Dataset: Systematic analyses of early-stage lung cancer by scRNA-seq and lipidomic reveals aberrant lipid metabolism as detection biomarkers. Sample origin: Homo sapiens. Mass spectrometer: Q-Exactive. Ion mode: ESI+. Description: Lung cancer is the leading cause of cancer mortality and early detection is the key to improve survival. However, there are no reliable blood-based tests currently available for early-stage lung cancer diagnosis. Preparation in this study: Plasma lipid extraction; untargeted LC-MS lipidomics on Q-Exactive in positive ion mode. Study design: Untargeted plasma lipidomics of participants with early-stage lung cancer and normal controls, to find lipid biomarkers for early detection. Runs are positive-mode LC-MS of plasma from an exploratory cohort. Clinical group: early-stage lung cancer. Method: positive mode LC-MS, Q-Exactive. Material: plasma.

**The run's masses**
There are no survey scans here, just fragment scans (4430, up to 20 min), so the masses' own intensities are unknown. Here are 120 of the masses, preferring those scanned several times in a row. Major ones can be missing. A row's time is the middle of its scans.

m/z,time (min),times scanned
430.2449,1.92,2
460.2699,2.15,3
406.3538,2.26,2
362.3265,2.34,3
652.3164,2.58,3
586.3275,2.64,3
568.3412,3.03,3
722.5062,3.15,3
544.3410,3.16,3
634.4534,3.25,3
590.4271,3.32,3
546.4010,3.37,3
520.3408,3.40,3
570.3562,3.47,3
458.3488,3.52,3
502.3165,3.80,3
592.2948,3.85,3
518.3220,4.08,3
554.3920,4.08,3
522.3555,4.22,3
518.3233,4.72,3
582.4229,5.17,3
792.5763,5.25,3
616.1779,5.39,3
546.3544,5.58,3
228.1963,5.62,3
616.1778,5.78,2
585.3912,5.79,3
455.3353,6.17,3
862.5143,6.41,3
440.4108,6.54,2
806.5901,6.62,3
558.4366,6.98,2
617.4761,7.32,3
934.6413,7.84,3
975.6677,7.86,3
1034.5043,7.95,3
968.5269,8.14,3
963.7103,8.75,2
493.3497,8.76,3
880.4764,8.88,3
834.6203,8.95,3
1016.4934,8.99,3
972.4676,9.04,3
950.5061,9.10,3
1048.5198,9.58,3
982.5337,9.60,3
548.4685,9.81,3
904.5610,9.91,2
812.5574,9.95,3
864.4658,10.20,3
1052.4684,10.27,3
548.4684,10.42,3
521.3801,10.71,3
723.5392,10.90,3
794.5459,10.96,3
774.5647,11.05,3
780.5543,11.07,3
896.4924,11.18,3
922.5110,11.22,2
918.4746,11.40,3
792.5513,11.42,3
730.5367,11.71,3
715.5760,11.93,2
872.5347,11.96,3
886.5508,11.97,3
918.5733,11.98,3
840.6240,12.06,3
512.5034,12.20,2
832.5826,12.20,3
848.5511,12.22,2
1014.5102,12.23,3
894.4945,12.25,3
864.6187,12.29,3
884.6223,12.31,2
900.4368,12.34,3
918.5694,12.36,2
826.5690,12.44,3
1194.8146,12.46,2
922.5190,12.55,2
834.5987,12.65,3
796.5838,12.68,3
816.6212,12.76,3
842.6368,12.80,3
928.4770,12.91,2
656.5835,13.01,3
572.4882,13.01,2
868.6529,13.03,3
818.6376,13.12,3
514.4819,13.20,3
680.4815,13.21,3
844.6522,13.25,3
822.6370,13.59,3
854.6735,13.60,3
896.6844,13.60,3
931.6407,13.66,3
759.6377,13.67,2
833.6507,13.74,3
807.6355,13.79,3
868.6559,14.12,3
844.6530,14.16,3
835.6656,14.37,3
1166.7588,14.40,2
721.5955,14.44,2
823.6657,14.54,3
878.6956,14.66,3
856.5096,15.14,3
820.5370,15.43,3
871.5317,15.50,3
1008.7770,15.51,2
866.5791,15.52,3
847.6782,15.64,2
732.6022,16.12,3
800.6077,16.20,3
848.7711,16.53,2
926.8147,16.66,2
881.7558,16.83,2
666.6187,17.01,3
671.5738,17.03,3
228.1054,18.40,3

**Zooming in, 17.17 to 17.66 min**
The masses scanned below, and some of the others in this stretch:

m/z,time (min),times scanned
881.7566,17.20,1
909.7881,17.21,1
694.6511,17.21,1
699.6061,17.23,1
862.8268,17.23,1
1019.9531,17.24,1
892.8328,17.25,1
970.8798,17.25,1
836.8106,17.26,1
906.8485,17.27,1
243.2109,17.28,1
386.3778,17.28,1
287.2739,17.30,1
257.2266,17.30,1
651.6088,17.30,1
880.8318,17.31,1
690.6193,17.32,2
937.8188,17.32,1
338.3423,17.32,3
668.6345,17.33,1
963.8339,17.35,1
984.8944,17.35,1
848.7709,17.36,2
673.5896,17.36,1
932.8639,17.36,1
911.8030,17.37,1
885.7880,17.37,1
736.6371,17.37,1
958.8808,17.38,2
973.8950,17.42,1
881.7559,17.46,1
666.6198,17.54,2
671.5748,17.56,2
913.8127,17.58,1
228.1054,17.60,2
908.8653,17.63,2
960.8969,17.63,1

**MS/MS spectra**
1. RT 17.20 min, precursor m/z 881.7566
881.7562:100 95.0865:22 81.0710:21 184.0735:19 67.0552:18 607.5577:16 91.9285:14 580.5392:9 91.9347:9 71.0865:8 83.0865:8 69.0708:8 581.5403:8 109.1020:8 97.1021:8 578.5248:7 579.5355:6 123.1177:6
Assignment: Fragments with one fitting formula: 123.1177 C9H15+, 109.1020 C8H13+, 97.1021 C7H13+, 95.0865 C7H11+, 83.0865 C6H11+, 81.0710 C6H9+, 71.0865 C5H11+, 69.0708 C5H9+, 67.0552 C5H7+. No confident formula. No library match.

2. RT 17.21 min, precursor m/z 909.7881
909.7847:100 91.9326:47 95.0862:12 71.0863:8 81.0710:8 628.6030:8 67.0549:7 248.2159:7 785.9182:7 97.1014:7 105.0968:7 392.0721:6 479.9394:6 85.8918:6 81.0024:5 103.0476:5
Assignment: Fragments with one fitting formula: 97.1014 C7H13+, 95.0862 C7H11+, 81.0710 C6H9+, 71.0863 C5H11+, 67.0549 C5H7+. No confident formula. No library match.

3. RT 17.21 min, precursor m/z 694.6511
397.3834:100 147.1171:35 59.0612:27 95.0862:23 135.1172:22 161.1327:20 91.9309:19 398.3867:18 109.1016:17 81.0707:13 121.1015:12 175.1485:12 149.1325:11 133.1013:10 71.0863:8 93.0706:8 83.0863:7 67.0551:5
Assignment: C47H84NO2+; most likely C47H80O2 as [M+NH4]+. No structure assigned.
Ranked candidates for C47H80O2 [M+NH4]+: CCCCCCCCC=CCC=CCCCCC(=O)OC1CCC2(C)C(=CCC3C2CCC2(C)C(C(C)CCC(CC)C(C)C)CCC32)C1 (in silico) 0.08 | CCCCCCCCCC=CC=CCCCCCC(=O)OC1CCC2(C)C(=CCC3C2CCC2(C)C(C(C)CCC(C)C(C)C)CCC32)C1 0.04 | something else 0.88
Peaks: 397.3834 = C29H49+ | 175.1485 = C13H19+ | 161.1327 = C12H17+ | 149.1325 = C11H17+ | 147.1171 = C11H15+ | 135.1172 = C10H15+ | 133.1013 = C10H13+ | 121.1015 = C9H13+ | 109.1016 = C8H13+ | 95.0862 = C7H11+ | 93.0706 = C7H9+ | 83.0863 = C6H11+ | 81.0707 = C6H9+ | 71.0863 = C5H11+ | 67.0551 = C5H7+

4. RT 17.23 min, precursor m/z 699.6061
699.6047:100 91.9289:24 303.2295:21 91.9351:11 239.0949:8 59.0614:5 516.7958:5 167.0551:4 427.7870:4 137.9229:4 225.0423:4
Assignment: Comes out with scan 3, and together they fit one molecule, C47H80O2, as [M+NH4]+ there and [M+Na]+ here. That would make the ion C47H80NaO2+.

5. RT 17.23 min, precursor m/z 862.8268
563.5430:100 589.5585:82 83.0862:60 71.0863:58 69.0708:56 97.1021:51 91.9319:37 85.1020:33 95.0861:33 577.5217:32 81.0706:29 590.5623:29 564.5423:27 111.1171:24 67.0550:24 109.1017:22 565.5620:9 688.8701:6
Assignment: C55H108NO5+; most likely C55H104O5 as [M+NH4]+. No structure assigned. Class: Glycerolipids.
Peaks: 589.5585 = C39H73O3+ | 577.5217 = C37H69O4+ | 565.5620 = C37H73O3+ | 563.5430 = C37H71O3+ | 111.1171 = C8H15+ | 109.1017 = C8H13+ | 97.1021 = C7H13+ | 95.0861 = C7H11+ | 85.1020 = C6H13+ | 83.0862 = C6H11+ | 81.0706 = C6H9+ | 71.0863 = C5H11+ | 69.0708 = C5H9+ | 67.0550 = C5H7+

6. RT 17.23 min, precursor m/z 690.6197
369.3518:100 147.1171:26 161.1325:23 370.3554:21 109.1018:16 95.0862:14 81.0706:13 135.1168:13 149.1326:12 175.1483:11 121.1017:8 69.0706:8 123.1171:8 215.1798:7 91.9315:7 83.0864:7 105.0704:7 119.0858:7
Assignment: Lipid: CE 20:4 (C47H76O2, [M+NH4]+).
Peaks: 369.3518 = C27H45+ | 215.1798 = C16H23+ | 175.1483 = C13H19+ | 161.1325 = C12H17+ | 149.1326 = C11H17+ | 147.1171 = C11H15+ | 135.1168 = C10H15+ | 123.1171 = C9H15+ | 121.1017 = C9H13+ | 119.0858 = C9H11+ | 109.1018 = C8H13+ | 105.0704 = C8H9+ | 95.0862 = C7H11+ | 83.0864 = C6H11+ | 81.0706 = C6H9+ | 69.0706 = C5H9+

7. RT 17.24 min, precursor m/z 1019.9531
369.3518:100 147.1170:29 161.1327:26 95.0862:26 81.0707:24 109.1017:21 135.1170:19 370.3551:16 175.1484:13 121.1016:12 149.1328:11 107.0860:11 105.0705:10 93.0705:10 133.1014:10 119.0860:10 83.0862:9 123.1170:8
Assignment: Fragments with one fitting formula: 149.1328 C11H17+, 135.1170 C10H15+, 133.1014 C10H13+, 123.1170 C9H15+, 121.1016 C9H13+, 119.0860 C9H11+, 109.1017 C8H13+, 107.0860 C8H11+, 105.0705 C8H9+, 95.0862 C7H11+, 93.0705 C7H9+, 83.0862 C6H11+, 81.0707 C6H9+. No confident formula. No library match.

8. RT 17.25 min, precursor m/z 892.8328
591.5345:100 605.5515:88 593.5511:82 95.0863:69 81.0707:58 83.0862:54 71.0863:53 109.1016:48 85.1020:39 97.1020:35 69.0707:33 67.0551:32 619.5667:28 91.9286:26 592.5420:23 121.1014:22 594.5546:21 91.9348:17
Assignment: [M+NH4]+ of TG 53:1, C56H106O6 (rule-based lipid annotation).
Peaks: 619.5667 = C40H75O4+ | 605.5515 = C39H73O4+ | 593.5511 = C38H73O4+ | 591.5345 = C38H71O4+ | 121.1014 = C9H13+ | 109.1016 = C8H13+ | 97.1020 = C7H13+ | 95.0863 = C7H11+ | 85.1020 = C6H13+ | 83.0862 = C6H11+ | 81.0707 = C6H9+ | 71.0863 = C5H11+ | 69.0707 = C5H9+ | 67.0551 = C5H7+

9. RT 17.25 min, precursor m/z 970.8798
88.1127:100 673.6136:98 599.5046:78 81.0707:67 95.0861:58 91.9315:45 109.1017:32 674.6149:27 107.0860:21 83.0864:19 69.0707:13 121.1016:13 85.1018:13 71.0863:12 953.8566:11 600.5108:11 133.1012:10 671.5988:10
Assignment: The ion is C62H116NO6+.
Peaks: 953.8566 = C62H113O6+ | 673.6136 = C44H81O4+ | 671.5988 = C44H79O4+ | 599.5046 = C39H67O4+ | 133.1012 = C10H13+ | 121.1016 = C9H13+ | 109.1017 = C8H13+ | 107.0860 = C8H11+ | 95.0861 = C7H11+ | 85.1018 = C6H13+ | 83.0864 = C6H11+ | 81.0707 = C6H9+ | 71.0863 = C5H11+ | 69.0707 = C5H9+

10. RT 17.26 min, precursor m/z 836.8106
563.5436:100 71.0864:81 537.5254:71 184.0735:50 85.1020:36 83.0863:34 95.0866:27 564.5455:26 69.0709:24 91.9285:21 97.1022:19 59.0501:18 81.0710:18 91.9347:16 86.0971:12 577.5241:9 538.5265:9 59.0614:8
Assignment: Fragments with one fitting formula: 97.1022 C7H13+, 95.0866 C7H11+, 86.0971 C5H12N+, 85.1020 C6H13+, 83.0863 C6H11+, 81.0710 C6H9+, 71.0864 C5H11+, 69.0709 C5H9+, 59.0614 C2H7N2+, 59.0501 C3H7O+. No confident formula. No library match.

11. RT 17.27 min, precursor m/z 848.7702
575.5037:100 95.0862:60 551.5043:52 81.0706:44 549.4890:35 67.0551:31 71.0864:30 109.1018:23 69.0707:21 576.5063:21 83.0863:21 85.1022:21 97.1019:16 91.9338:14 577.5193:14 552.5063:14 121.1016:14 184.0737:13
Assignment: triacylglycerol; TG 50:2; C53H98O6; [M+NH4]+.
Peaks: 577.5193 = C37H69O4+ | 575.5037 = C37H67O4+ | 551.5043 = C35H67O4+ | 549.4890 = C35H65O4+ | 121.1016 = C9H13+ | 109.1018 = C8H13+ | 97.1019 = C7H13+ | 95.0862 = C7H11+ | 85.1022 = C6H13+ | 83.0863 = C6H11+ | 81.0706 = C6H9+ | 71.0864 = C5H11+ | 69.0707 = C5H9+ | 67.0551 = C5H7+

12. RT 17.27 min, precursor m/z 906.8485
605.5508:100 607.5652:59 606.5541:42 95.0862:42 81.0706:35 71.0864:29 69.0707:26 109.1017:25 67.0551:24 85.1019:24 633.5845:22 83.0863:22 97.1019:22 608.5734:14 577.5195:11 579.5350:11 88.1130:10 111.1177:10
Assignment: The ion is C57H112NO6+.
Peaks: 633.5845 = C41H77O4+ | 607.5652 = C39H75O4+ | 605.5508 = C39H73O4+ | 579.5350 = C37H71O4+ | 577.5195 = C37H69O4+ | 111.1177 = C8H15+ | 109.1017 = C8H13+ | 97.1019 = C7H13+ | 95.0862 = C7H11+ | 85.1019 = C6H13+ | 83.0863 = C6H11+ | 81.0706 = C6H9+ | 71.0864 = C5H11+ | 69.0707 = C5H9+ | 67.0551 = C5H7+

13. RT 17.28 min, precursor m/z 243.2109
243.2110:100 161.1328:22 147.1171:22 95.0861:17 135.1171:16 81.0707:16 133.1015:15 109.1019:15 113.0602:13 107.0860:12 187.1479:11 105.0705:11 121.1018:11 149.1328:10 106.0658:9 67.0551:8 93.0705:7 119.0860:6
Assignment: The ion is C18H27+.
Peaks: 243.2110 = C18H27+ precursor | 187.1479 = C14H19+ | 161.1328 = C12H17+ | 149.1328 = C11H17+ | 147.1171 = C11H15+ | 135.1171 = C10H15+ | 133.1015 = C10H13+ | 121.1018 = C9H13+ | 119.0860 = C9H11+ | 109.1019 = C8H13+ | 107.0860 = C8H11+ | 105.0705 = C8H9+ | 95.0861 = C7H11+ | 93.0705 = C7H9+ | 81.0707 = C6H9+ | 67.0551 = C5H7+

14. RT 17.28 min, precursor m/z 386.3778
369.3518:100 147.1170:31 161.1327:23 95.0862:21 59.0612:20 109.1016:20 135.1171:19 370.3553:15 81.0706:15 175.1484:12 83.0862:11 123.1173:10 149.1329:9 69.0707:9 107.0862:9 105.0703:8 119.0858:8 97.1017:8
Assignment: The ion is C27H48N+.
Peaks: 369.3518 = C27H45+ | 175.1484 = C13H19+ | 161.1327 = C12H17+ | 149.1329 = C11H17+ | 147.1170 = C11H15+ | 135.1171 = C10H15+ | 123.1173 = C9H15+ | 119.0858 = C9H11+ | 109.1016 = C8H13+ | 107.0862 = C8H11+ | 105.0703 = C8H9+ | 97.1017 = C7H13+ | 95.0862 = C7H11+ | 83.0862 = C6H11+ | 81.0706 = C6H9+ | 69.0707 = C5H9+

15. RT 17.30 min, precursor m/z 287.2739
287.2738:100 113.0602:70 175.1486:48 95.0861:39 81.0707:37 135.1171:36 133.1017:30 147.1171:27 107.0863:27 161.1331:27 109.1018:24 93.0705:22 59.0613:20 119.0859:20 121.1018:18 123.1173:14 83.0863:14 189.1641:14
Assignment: The ion is C21H35+.
Peaks: 287.2738 = C21H35+ precursor | 189.1641 = C14H21+ | 175.1486 = C13H19+ | 161.1331 = C12H17+ | 147.1171 = C11H15+ | 135.1171 = C10H15+ | 133.1017 = C10H13+ | 123.1173 = C9H15+ | 121.1018 = C9H13+ | 119.0859 = C9H11+ | 109.1018 = C8H13+ | 107.0863 = C8H11+ | 95.0861 = C7H11+ | 93.0705 = C7H9+ | 83.0863 = C6H11+ | 81.0707 = C6H9+

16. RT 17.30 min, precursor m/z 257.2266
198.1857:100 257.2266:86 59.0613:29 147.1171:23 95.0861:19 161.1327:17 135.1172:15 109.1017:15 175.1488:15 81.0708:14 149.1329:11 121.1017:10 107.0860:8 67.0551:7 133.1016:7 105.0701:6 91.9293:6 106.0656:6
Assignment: The ion is C19H29+.

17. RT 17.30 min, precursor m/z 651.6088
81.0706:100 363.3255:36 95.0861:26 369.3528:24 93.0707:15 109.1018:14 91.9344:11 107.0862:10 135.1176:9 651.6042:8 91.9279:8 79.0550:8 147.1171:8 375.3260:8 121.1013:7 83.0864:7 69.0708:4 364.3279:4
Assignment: Tentatively the lipid CE 18:1 (C45H78O2, [M+H]+).
Peaks: 651.6042 = C45H79O2+ precursor | 375.3260 = C25H43O2+ | 369.3528 = C27H45+ | 363.3255 = C24H43O2+ | 147.1171 = C11H15+ | 135.1176 = C10H15+ | 121.1013 = C9H13+ | 109.1018 = C8H13+ | 107.0862 = C8H11+ | 95.0861 = C7H11+ | 93.0707 = C7H9+ | 83.0864 = C6H11+ | 81.0706 = C6H9+ | 79.0550 = C6H7+ | 69.0708 = C5H9+

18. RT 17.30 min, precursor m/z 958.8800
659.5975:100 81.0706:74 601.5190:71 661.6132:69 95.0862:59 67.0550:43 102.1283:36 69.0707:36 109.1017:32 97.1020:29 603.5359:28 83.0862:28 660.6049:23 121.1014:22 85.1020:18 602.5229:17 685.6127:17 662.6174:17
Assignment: The ion is C61H116NO6+.
Peaks: 685.6127 = C45H81O4+ | 661.6132 = C43H81O4+ | 660.6049 = C43H80O4+• | 659.5975 = C43H79O4+ | 603.5359 = C39H71O4+ | 601.5190 = C39H69O4+ | 121.1014 = C9H13+ | 109.1017 = C8H13+ | 97.1020 = C7H13+ | 95.0862 = C7H11+ | 85.1020 = C6H13+ | 83.0862 = C6H11+ | 81.0706 = C6H9+ | 69.0707 = C5H9+ | 67.0550 = C5H7+

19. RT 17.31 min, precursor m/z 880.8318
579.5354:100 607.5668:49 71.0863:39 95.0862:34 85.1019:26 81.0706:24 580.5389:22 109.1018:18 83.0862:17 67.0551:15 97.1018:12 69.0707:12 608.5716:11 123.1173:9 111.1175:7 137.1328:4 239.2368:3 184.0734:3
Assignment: Lipid: TG 52:0 (C55H106O6, [M+NH4]+). Only the total of carbons and double bonds is known.
Peaks: 607.5668 = C39H75O4+ | 579.5354 = C37H71O4+ | 123.1173 = C9H15+ | 111.1175 = C8H15+ | 109.1018 = C8H13+ | 97.1018 = C7H13+ | 95.0862 = C7H11+ | 85.1019 = C6H13+ | 83.0862 = C6H11+ | 81.0706 = C6H9+ | 71.0863 = C5H11+ | 69.0707 = C5H9+ | 67.0551 = C5H7+

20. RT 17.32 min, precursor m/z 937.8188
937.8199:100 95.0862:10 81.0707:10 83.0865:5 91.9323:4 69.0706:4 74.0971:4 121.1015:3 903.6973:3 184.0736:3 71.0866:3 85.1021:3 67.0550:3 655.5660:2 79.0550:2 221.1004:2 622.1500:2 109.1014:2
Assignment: Tentative composition C59H110NaO6+.
Peaks: 937.8199 = C59H110NaO6+ precursor | 121.1015 = C9H13+ | 109.1014 = C8H13+ | 95.0862 = C7H11+ | 85.1021 = C6H13+ | 83.0865 = C6H11+ | 81.0707 = C6H9+ | 79.0550 = C6H7+ | 71.0866 = C5H11+ | 69.0706 = C5H9+ | 67.0550 = C5H7+

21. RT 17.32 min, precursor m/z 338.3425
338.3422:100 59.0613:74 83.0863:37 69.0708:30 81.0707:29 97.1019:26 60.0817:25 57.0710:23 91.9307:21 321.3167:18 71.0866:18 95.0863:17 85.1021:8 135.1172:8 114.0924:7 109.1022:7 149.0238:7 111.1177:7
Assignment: C22H44NO+; most likely C22H43NO as [M+H]+. No structure assigned.
Peaks: 338.3422 = C22H44NO+ precursor | 321.3167 = C22H41O+ | 135.1172 = C10H15+ | 114.0924 = C6H12NO+ | 111.1177 = C8H15+ | 109.1022 = C8H13+ | 97.1019 = C7H13+ | 95.0863 = C7H11+ | 85.1021 = C6H13+ | 83.0863 = C6H11+ | 81.0707 = C6H9+ | 71.0866 = C5H11+ | 69.0708 = C5H9+ | 60.0817 = C3H10N+ | 57.0710 = C4H9+

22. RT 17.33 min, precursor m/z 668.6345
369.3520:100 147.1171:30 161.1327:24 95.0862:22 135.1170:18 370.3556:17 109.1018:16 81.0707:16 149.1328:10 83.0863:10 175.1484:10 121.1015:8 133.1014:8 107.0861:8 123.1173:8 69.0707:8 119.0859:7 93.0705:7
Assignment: Comes out with scan 17, and together they fit one molecule, C45H78O2, as [M+H]+ there and [M+NH4]+ here. Level 3: CE 18:1 | C45H78O2 | [M+NH4]+.
Peaks: 369.3520 = C27H45+ | 175.1484 = C13H19+ | 161.1327 = C12H17+ | 149.1328 = C11H17+ | 147.1171 = C11H15+ | 135.1170 = C10H15+ | 133.1014 = C10H13+ | 123.1173 = C9H15+ | 121.1015 = C9H13+ | 119.0859 = C9H11+ | 109.1018 = C8H13+ | 107.0861 = C8H11+ | 95.0862 = C7H11+ | 93.0705 = C7H9+ | 83.0863 = C6H11+ | 81.0707 = C6H9+ | 69.0707 = C5H9+

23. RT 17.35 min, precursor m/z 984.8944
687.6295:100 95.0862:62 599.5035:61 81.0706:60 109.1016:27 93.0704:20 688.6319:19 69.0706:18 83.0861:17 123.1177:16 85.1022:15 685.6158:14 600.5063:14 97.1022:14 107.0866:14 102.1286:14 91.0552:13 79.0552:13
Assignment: The ion is C63H118NO6+.
Peaks: 687.6295 = C45H83O4+ | 685.6158 = C45H81O4+ | 599.5035 = C39H67O4+ | 123.1177 = C9H15+ | 109.1016 = C8H13+ | 107.0866 = C8H11+ | 97.1022 = C7H13+ | 95.0862 = C7H11+ | 93.0704 = C7H9+ | 91.0552 = C7H7+ | 85.1022 = C6H13+ | 83.0861 = C6H11+ | 81.0706 = C6H9+ | 79.0552 = C6H7+ | 69.0706 = C5H9+

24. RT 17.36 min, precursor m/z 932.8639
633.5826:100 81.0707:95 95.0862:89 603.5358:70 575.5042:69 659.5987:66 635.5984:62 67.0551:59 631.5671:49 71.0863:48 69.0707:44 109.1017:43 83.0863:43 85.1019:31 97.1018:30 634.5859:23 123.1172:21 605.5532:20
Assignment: [M+NH4]+ of TG 56:2, C59H110O6 (rule-based lipid annotation). Sum composition; the individual chains are not resolved.
Peaks: 659.5987 = C43H79O4+ | 635.5984 = C41H79O4+ | 633.5826 = C41H77O4+ | 631.5671 = C41H75O4+ | 605.5532 = C39H73O4+ | 603.5358 = C39H71O4+ | 575.5042 = C37H67O4+ | 123.1172 = C9H15+ | 109.1017 = C8H13+ | 97.1018 = C7H13+ | 95.0862 = C7H11+ | 85.1019 = C6H13+ | 83.0863 = C6H11+ | 81.0707 = C6H9+ | 71.0863 = C5H11+ | 69.0707 = C5H9+ | 67.0551 = C5H7+

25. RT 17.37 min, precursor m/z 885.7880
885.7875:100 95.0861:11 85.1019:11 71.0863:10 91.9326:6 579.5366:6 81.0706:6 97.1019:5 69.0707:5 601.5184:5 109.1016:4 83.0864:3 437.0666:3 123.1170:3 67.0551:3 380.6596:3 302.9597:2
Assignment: Elutes with scan 19, and together they fit one molecule, C55H106O6, as [M+NH4]+ there and [M+Na]+ here. That would make the ion C55H106NaO6+.
Peaks: 885.7875 = C55H106NaO6+ precursor | 601.5184 = C37H70NaO4+ | 123.1170 = C9H15+ | 109.1016 = C8H13+ | 97.1019 = C7H13+ | 95.0861 = C7H11+ | 85.1019 = C6H13+ | 83.0864 = C6H11+ | 81.0706 = C6H9+ | 71.0863 = C5H11+ | 69.0707 = C5H9+ | 67.0551 = C5H7+

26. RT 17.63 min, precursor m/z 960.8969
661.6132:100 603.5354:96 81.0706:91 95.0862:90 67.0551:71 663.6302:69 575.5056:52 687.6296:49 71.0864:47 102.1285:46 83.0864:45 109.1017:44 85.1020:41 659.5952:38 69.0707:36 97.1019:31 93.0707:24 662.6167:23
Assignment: The ion is C61H118NO6+.
Peaks: 687.6296 = C45H83O4+ | 663.6302 = C43H83O4+ | 661.6132 = C43H81O4+ | 603.5354 = C39H71O4+ | 575.5056 = C37H67O4+ | 109.1017 = C8H13+ | 97.1019 = C7H13+ | 95.0862 = C7H11+ | 93.0707 = C7H9+ | 85.1020 = C6H13+ | 83.0864 = C6H11+ | 81.0706 = C6H9+ | 71.0864 = C5H11+ | 69.0707 = C5H9+ | 67.0551 = C5H7+

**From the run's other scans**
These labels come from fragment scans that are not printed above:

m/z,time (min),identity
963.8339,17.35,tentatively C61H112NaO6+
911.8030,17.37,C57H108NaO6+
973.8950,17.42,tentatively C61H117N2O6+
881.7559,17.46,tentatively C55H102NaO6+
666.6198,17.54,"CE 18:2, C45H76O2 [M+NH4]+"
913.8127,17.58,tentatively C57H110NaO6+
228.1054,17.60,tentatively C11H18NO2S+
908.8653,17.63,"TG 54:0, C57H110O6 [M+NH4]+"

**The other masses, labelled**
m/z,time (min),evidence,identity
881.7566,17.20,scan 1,unlabelled
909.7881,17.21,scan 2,unlabelled
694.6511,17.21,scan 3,probably C47H80O2 [M+NH4]+
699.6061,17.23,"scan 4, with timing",probably [M+Na]+ of the molecule that gives 694.6511 (C47H80O2)
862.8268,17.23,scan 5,probably C55H104O5 [M+NH4]+
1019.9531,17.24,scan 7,unlabelled
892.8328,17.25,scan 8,"TG 53:1, C56H106O6 [M+NH4]+"
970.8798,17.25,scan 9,C62H116NO6+
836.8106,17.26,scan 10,unlabelled
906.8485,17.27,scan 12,C57H112NO6+
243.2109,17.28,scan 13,C18H27+
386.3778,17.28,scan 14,C27H48N+
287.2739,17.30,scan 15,C21H35+
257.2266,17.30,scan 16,probably C19H29+
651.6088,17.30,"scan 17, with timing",probably [M+H]+ of the molecule that gives 668.6345 (CE 18:1)
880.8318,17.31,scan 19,"TG 52:0, C55H106O6 [M+NH4]+"
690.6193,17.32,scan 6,"CE 20:4, C47H76O2 [M+NH4]+"
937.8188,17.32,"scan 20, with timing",probably [M+Na]+ of the molecule that gives 932.8639 (TG 56:2)
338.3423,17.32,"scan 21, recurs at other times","probably C22H43NO [M+H]+ (perhaps background, or a peak's tail)"
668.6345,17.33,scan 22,"CE 18:1, C45H78O2 [M+NH4]+"
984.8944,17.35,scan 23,C63H118NO6+
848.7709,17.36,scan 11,"TG 50:2, C53H98O6 [M+NH4]+"
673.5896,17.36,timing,probably [M+Na]+ of the molecule that gives 668.6345 (CE 18:1)
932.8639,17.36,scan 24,"TG 56:2, C59H110O6 [M+NH4]+"
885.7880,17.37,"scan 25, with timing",probably [M+Na]+ of the molecule that gives 880.8318 (TG 52:0)
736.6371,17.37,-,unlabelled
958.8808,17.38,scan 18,C61H116NO6+
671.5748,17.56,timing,probably [M+Na]+ of the molecule that gives 666.6198 (CE 18:2)
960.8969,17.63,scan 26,C61H118NO6+

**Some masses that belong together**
- At 17.21 min, 2 masses probably come from one molecule, C47H80O2: 694.6511 [M+NH4]+ and 699.6061 [M+Na]+.
- At 17.31 min, 2 masses probably come from one molecule, TG 52:0 (C55H106O6): 880.8318 [M+NH4]+ and 885.7880 [M+Na]+.
- At 17.33 min, 3 masses probably come from one molecule, CE 18:1 (C45H78O2): 668.6345 [M+NH4]+, 651.6088 [M+H]+ and 673.5896 [M+Na]+.
- At 17.36 min, 2 masses probably come from one molecule, TG 56:2 (C59H110O6): 932.8639 [M+NH4]+ and 937.8188 [M+Na]+.
- At 17.54 min, 2 masses probably come from one molecule, CE 18:2 (C45H76O2): 666.6198 [M+NH4]+ and 671.5748 [M+Na]+.